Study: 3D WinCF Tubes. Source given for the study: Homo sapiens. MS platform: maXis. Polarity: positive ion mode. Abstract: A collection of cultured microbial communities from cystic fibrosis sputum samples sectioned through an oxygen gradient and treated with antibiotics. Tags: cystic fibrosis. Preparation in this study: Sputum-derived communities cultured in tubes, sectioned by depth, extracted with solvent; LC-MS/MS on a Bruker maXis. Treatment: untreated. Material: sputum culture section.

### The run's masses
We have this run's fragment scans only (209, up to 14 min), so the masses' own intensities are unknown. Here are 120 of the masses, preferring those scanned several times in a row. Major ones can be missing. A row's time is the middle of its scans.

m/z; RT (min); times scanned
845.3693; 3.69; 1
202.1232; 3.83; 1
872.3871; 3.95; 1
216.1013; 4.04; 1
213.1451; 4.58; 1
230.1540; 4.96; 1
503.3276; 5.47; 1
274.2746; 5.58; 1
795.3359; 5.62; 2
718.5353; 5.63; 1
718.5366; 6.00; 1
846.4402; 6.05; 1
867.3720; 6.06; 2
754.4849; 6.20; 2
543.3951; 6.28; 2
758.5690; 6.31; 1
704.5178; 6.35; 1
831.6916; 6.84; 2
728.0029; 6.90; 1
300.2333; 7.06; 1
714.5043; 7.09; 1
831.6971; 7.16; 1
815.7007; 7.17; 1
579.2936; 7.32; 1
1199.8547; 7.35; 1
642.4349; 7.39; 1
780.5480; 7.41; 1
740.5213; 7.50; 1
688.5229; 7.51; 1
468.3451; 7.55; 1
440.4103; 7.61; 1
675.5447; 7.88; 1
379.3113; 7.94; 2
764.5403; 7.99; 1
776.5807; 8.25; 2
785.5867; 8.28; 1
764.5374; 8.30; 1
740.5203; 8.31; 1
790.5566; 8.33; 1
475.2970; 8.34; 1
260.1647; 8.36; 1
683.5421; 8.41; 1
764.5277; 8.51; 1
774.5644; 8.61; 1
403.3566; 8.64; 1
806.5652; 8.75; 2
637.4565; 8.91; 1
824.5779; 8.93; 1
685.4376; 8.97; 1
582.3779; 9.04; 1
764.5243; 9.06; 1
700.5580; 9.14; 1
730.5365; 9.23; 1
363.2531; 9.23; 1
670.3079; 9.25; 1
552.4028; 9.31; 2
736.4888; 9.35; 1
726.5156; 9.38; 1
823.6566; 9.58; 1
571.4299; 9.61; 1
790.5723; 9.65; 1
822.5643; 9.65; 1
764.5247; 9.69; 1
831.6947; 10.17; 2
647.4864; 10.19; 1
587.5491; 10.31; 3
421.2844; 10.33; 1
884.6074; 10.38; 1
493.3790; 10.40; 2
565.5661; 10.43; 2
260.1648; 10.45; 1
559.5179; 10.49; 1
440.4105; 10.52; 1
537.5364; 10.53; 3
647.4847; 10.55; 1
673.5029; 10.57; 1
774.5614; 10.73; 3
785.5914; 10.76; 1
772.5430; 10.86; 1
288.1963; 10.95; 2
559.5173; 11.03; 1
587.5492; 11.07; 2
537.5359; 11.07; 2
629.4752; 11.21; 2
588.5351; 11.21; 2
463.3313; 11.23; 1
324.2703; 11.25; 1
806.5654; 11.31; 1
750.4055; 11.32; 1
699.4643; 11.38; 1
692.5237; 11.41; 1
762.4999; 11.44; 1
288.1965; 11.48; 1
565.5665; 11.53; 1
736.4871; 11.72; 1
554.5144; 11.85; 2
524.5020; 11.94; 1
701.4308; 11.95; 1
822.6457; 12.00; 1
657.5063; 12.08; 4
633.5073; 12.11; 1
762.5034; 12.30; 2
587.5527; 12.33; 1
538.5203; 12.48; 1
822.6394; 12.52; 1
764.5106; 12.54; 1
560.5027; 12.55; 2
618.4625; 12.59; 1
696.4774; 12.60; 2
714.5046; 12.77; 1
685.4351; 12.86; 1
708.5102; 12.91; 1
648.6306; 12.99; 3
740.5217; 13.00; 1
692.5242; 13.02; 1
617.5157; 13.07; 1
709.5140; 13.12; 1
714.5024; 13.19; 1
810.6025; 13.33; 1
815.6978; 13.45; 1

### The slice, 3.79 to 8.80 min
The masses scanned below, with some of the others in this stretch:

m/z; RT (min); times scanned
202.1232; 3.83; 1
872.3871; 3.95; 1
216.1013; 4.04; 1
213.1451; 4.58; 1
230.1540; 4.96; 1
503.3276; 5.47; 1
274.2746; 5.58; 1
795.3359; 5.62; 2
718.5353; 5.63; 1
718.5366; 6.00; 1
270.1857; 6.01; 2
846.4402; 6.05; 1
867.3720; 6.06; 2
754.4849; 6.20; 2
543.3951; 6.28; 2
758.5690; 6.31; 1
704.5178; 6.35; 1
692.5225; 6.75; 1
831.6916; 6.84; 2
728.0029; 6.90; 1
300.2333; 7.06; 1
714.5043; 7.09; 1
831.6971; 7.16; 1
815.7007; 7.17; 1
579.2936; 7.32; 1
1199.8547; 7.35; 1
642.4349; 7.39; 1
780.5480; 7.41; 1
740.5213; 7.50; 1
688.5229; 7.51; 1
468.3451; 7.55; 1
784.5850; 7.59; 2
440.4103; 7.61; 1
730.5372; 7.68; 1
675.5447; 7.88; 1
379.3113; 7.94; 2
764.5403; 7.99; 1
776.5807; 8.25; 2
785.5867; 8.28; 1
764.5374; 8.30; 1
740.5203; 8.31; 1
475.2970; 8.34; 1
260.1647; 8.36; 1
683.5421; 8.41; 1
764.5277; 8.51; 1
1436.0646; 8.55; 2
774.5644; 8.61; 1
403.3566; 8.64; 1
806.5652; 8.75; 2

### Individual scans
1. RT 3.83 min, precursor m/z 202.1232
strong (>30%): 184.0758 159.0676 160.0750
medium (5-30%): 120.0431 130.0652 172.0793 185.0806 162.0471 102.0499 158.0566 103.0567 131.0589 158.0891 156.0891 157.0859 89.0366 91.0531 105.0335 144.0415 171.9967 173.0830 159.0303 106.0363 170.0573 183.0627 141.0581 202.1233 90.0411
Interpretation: Precursor loses C3H6 to 160.0750. Low-mass fragments fit 130.0652 C9H8N+. Often a marker: 130.0652 (indole methylene); isomers are possible.

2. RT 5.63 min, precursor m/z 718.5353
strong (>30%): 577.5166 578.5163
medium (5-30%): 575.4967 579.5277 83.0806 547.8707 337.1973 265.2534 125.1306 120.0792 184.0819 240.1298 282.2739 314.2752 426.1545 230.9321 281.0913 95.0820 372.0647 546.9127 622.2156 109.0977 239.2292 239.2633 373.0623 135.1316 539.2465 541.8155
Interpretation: Level 3: PE 34:1 | C39H76NO8P | [M+H]+. Only the total of carbons and double bonds is known.
Fragment ions: 577.5166: C37H69O4+ | 337.1973: C19H29O5+ | 281.0913: C14H18O4P+ | 265.2534: C18H33O+ | 120.0792: C8H10N+

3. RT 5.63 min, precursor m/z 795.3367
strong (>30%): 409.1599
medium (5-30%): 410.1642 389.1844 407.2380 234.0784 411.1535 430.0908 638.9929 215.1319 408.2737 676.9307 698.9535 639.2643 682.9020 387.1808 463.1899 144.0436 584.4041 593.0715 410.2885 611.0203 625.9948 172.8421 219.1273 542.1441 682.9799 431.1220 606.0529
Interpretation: Best ion formula, uncertain: C44H52NaO12+. Another ion of the same compound would help confirm this.
Fragment ions: 431.1220: C27H20NaO4+ | 411.1535: C25H24NaO4+ | 389.1844: C27H26NaO+ | 387.1808: C22H27O6+

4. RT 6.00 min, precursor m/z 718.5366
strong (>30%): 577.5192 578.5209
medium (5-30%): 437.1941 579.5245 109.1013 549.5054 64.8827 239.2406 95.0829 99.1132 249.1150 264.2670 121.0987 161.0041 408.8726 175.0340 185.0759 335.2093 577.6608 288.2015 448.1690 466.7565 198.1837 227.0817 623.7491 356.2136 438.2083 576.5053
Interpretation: Level 3: PE 34:1 | C39H76NO8P | [M+H]+.
Fragment ions: 578.5209: C33H73NO4P+ | 577.5192: C37H69O4+ | 576.5053: C33H71NO4P+ | 264.2670: C18H34N+ | 227.0817: C11H16O3P+ | 198.1837: C12H24NO+ | 109.1013: C8H13+

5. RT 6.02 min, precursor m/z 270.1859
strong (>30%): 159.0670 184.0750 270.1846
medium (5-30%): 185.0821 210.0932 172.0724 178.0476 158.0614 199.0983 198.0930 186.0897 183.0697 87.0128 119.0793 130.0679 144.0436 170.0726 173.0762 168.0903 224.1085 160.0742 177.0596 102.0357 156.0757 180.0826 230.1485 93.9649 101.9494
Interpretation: Formula candidates: C18H24NO+ 0.66. Top candidate: [M+H]+ of C18H23NO. If C18H24NO+: fragment formulas: 186.0897 C12H12NO+, 160.0742 C10H10NO+, 144.0436 C9H6NO+.

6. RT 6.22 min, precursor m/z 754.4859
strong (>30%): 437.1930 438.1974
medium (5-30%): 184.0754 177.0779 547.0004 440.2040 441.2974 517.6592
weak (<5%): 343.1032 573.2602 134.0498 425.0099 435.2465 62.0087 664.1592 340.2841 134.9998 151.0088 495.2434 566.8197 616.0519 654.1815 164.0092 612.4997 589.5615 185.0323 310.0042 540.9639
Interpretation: Formula candidates: C37H73NO12P+ 0.13.

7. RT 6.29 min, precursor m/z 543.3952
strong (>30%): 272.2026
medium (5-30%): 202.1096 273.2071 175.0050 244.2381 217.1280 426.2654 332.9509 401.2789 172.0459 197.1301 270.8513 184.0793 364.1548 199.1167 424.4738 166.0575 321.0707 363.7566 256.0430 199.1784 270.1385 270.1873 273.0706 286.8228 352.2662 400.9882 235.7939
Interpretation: Best ion formula, uncertain: C36H51N2O2+. A better scan would help confirm this.

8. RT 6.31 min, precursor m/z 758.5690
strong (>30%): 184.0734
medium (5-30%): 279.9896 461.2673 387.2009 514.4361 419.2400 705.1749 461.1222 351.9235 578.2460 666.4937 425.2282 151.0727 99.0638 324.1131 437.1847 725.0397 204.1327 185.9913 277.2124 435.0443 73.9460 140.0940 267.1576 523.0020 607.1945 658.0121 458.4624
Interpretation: Level 3: PC 34:2 | C42H80NO8P | [M+H]+.
Fragment ions: 514.4361: C30H61NO3P+ | 461.2673: C23H42O7P+ | 425.2282: C19H38O8P+ | 267.1576: C15H23O4+

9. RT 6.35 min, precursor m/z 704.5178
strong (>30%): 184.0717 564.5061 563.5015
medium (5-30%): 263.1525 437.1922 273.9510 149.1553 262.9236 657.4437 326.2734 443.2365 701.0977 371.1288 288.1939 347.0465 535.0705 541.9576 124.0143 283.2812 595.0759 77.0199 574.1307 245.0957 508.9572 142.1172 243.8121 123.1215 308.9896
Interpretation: Best ion formula, uncertain: C38H75NO8P+.
Fragment ions: 564.5061: C32H71NO4P+ | 563.5015: C36H67O4+ | 288.1939: C18H26NO2+ | 245.0957: C18H13O+ | 124.0143: C2H7NO3P+

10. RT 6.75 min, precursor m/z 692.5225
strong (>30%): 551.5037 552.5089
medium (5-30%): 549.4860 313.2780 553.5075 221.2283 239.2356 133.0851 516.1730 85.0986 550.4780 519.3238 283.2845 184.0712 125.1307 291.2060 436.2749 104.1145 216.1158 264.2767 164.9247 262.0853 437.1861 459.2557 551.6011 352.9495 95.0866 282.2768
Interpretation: The ion is C37H75NO8P+. Likely class: Glycerophospholipids.
Fragment ions: 551.5037: C35H67O4+ | 550.4780: C34H64NO4+ | 549.4860: C35H65O4+ | 291.2060: C15H32O3P+ | 282.2768: C18H36NO+ | 239.2356: C16H31O+ | 125.1307: C9H17+ | 95.0866: C7H11+

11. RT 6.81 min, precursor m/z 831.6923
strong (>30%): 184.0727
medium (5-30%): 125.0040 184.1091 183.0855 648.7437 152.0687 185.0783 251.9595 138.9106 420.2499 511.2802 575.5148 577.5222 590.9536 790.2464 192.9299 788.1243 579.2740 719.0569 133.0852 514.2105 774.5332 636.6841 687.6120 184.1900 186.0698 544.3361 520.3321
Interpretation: Best ion formula, uncertain: C47H96N2O7P+. A better scan would help confirm this.
Fragment ions: 577.5222: C37H69O4+ | 575.5148: C34H72O4P+ | 184.1091: C6H19NO3P+ | 152.0687: C8H10NO2+

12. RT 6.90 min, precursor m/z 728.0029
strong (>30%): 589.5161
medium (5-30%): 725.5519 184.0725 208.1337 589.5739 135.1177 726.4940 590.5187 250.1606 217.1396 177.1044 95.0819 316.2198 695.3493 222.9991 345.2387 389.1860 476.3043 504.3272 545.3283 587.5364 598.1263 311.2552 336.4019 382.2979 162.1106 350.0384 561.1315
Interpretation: Low-mass fragments fit 135.1177 C10H15+.

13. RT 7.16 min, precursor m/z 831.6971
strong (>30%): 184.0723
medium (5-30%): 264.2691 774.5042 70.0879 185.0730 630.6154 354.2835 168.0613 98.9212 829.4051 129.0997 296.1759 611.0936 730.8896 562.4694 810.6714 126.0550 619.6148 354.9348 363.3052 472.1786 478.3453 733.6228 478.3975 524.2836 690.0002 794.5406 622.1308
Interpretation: Tentatively the lipid SM 42:0;O4 (C47H97N2O8P, [M+H-H2O]+).
Fragment ions: 630.6154: C42H80NO2+ | 478.3975: C26H57NO4P+ | 363.3052: C27H39+ | 264.2691: C18H34N+ | 126.0550: C6H8NO2+

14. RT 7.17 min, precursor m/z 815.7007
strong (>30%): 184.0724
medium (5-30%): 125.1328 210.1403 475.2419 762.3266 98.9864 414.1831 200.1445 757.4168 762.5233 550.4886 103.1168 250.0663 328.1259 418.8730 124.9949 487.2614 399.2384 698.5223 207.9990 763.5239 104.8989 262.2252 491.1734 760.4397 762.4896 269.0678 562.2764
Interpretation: Lipid: SM 42:1;O2 (C47H95N2O6P, [M+H]+).
Fragment ions: 207.9990: C5H7NO6P+ | 125.1328: C9H17+

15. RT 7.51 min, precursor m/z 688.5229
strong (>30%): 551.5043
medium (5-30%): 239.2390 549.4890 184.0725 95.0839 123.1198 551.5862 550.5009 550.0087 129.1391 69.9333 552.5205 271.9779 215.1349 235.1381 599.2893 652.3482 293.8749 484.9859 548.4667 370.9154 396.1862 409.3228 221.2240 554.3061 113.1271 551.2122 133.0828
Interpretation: Low-mass fragments fit 129.1391 C7H17N2+.

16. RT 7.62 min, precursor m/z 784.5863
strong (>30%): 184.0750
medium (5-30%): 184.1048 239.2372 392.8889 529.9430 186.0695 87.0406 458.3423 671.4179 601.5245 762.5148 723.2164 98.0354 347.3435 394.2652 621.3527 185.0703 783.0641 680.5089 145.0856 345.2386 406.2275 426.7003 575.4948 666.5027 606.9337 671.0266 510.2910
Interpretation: Probably PC 36:3, C44H82NO8P, as [M+H]+.
Fragment ions: 345.2386: C22H33O3+ | 239.2372: C16H31O+ | 145.0856: C7H13O3+

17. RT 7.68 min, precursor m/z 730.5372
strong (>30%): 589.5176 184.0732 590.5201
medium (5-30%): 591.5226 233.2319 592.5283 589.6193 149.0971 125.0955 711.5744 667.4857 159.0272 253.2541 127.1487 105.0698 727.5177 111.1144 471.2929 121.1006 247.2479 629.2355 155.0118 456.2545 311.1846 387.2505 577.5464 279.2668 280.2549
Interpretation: The ion is C40H77NO8P+. Likely class: Glycerophospholipids.
Fragment ions: 592.5283: C37H70NO4+ | 589.5176: C38H69O4+ | 311.1846: C17H27O5+ | 279.2668: C19H35O+ | 159.0272: C6H7O5+ | 127.1487: C9H19+ | 125.0955: C8H13O+ | 121.1006: C9H13+ | 105.0698: C8H9+

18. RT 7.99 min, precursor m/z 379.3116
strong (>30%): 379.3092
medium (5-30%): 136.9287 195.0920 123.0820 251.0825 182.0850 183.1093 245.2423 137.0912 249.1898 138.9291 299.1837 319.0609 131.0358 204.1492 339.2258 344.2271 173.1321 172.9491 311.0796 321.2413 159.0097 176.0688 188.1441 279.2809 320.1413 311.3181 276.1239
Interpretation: Best ion formula, uncertain: C24H40N2Na+. A better scan would help confirm this.

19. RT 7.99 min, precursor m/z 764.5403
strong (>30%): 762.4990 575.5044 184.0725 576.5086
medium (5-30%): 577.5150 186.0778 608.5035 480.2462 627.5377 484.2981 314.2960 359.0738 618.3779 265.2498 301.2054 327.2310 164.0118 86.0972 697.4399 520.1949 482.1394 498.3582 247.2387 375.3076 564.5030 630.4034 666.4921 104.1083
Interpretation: Best ion formula, uncertain: C40H79NO10P+.
Fragment ions: 576.5086: C33H71NO4P+ | 575.5044: C37H67O4+ | 484.2981: C22H47NO8P+ | 375.3076: C21H43O5+ | 265.2498: C18H33O+

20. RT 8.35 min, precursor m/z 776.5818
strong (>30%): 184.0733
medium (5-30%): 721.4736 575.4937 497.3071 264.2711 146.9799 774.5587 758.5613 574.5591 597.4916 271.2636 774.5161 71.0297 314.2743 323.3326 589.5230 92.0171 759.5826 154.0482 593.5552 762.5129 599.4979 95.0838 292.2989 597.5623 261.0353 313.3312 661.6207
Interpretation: Tentatively the lipid PC 34:1;O (C42H82NO9P, [M+H]+). A better scan would help confirm this.
Fragment ions: 758.5613: C42H81NO8P+ (H2O lost) | 597.5623: C41H73O2+ | 292.2989: C20H38N+ | 271.2636: C17H35O2+ | 261.0353: C6H14O9P+ | 154.0482: C7H8NO3+ | 95.0838: C7H11+

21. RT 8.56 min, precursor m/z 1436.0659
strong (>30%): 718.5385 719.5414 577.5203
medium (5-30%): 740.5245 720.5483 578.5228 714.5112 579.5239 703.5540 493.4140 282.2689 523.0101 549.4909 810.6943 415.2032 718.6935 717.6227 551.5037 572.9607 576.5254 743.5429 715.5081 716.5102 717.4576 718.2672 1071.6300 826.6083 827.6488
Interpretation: The ion is C78H153N2O16P2+. Another ion of the same compound would help confirm this. Some main peaks are unassigned, so the spectrum may be mixed.

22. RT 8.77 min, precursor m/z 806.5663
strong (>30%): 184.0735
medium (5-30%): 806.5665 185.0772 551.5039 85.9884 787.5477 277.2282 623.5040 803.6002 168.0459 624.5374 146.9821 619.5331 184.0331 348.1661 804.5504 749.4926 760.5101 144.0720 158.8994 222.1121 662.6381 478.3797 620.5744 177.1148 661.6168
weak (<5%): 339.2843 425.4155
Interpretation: C46H81NO8P+; most likely C46H80NO8P as [M+H]+. No structure assigned. Likely class: Glycerophospholipids.
Fragment ions: 806.5665: precursor | 551.5039: C35H67O4+ | 425.4155: C31H53+ | 222.1121: C12H16NO3+ | 85.9884: C2NO3+

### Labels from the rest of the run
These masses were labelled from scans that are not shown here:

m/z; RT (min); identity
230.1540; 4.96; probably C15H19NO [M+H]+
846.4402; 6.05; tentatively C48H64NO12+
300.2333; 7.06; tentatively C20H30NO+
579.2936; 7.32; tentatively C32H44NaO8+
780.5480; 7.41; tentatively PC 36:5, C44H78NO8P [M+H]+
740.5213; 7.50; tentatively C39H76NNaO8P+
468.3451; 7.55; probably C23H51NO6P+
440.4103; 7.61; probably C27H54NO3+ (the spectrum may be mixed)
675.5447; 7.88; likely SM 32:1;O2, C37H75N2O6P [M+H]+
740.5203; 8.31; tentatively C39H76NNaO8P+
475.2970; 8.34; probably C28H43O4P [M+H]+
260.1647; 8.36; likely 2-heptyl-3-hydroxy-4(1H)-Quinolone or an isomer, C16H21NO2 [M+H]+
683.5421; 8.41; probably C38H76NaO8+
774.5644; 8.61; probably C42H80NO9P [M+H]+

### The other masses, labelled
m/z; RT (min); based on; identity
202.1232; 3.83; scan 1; unassigned
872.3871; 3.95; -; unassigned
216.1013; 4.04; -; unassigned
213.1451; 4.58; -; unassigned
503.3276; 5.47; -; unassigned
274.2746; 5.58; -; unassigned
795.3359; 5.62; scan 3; tentatively C44H52NaO12+
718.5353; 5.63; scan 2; PE 34:1, C39H76NO8P [M+H]+
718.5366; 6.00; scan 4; PE 34:1, C39H76NO8P [M+H]+
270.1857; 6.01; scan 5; unassigned
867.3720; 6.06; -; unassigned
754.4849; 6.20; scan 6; unassigned
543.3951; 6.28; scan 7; tentatively C36H51N2O2+
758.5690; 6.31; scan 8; PC 34:2, C42H80NO8P [M+H]+
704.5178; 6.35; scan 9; tentatively C38H75NO8P+
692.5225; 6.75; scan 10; C37H75NO8P+
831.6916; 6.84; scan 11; tentatively C47H96N2O7P+
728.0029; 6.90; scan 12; unassigned
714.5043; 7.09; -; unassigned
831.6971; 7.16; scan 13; tentatively SM 42:0;O4, C47H97N2O8P [M+H-H2O]+
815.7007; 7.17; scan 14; SM 42:1;O2, C47H95N2O6P [M+H]+
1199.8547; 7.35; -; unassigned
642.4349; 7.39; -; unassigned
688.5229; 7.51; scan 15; unassigned
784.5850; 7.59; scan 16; likely PC 36:3, C44H82NO8P [M+H]+
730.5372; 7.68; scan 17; C40H77NO8P+
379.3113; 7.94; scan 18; tentatively C24H40N2Na+
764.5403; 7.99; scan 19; tentatively C40H79NO10P+
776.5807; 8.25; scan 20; tentatively PC 34:1;O, C42H82NO9P [M+H]+
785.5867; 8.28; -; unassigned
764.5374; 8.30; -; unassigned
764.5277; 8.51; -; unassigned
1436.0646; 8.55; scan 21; probably C78H153N2O16P2+ (the spectrum may be mixed)
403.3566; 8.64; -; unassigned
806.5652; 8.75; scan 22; probably C46H80NO8P [M+H]+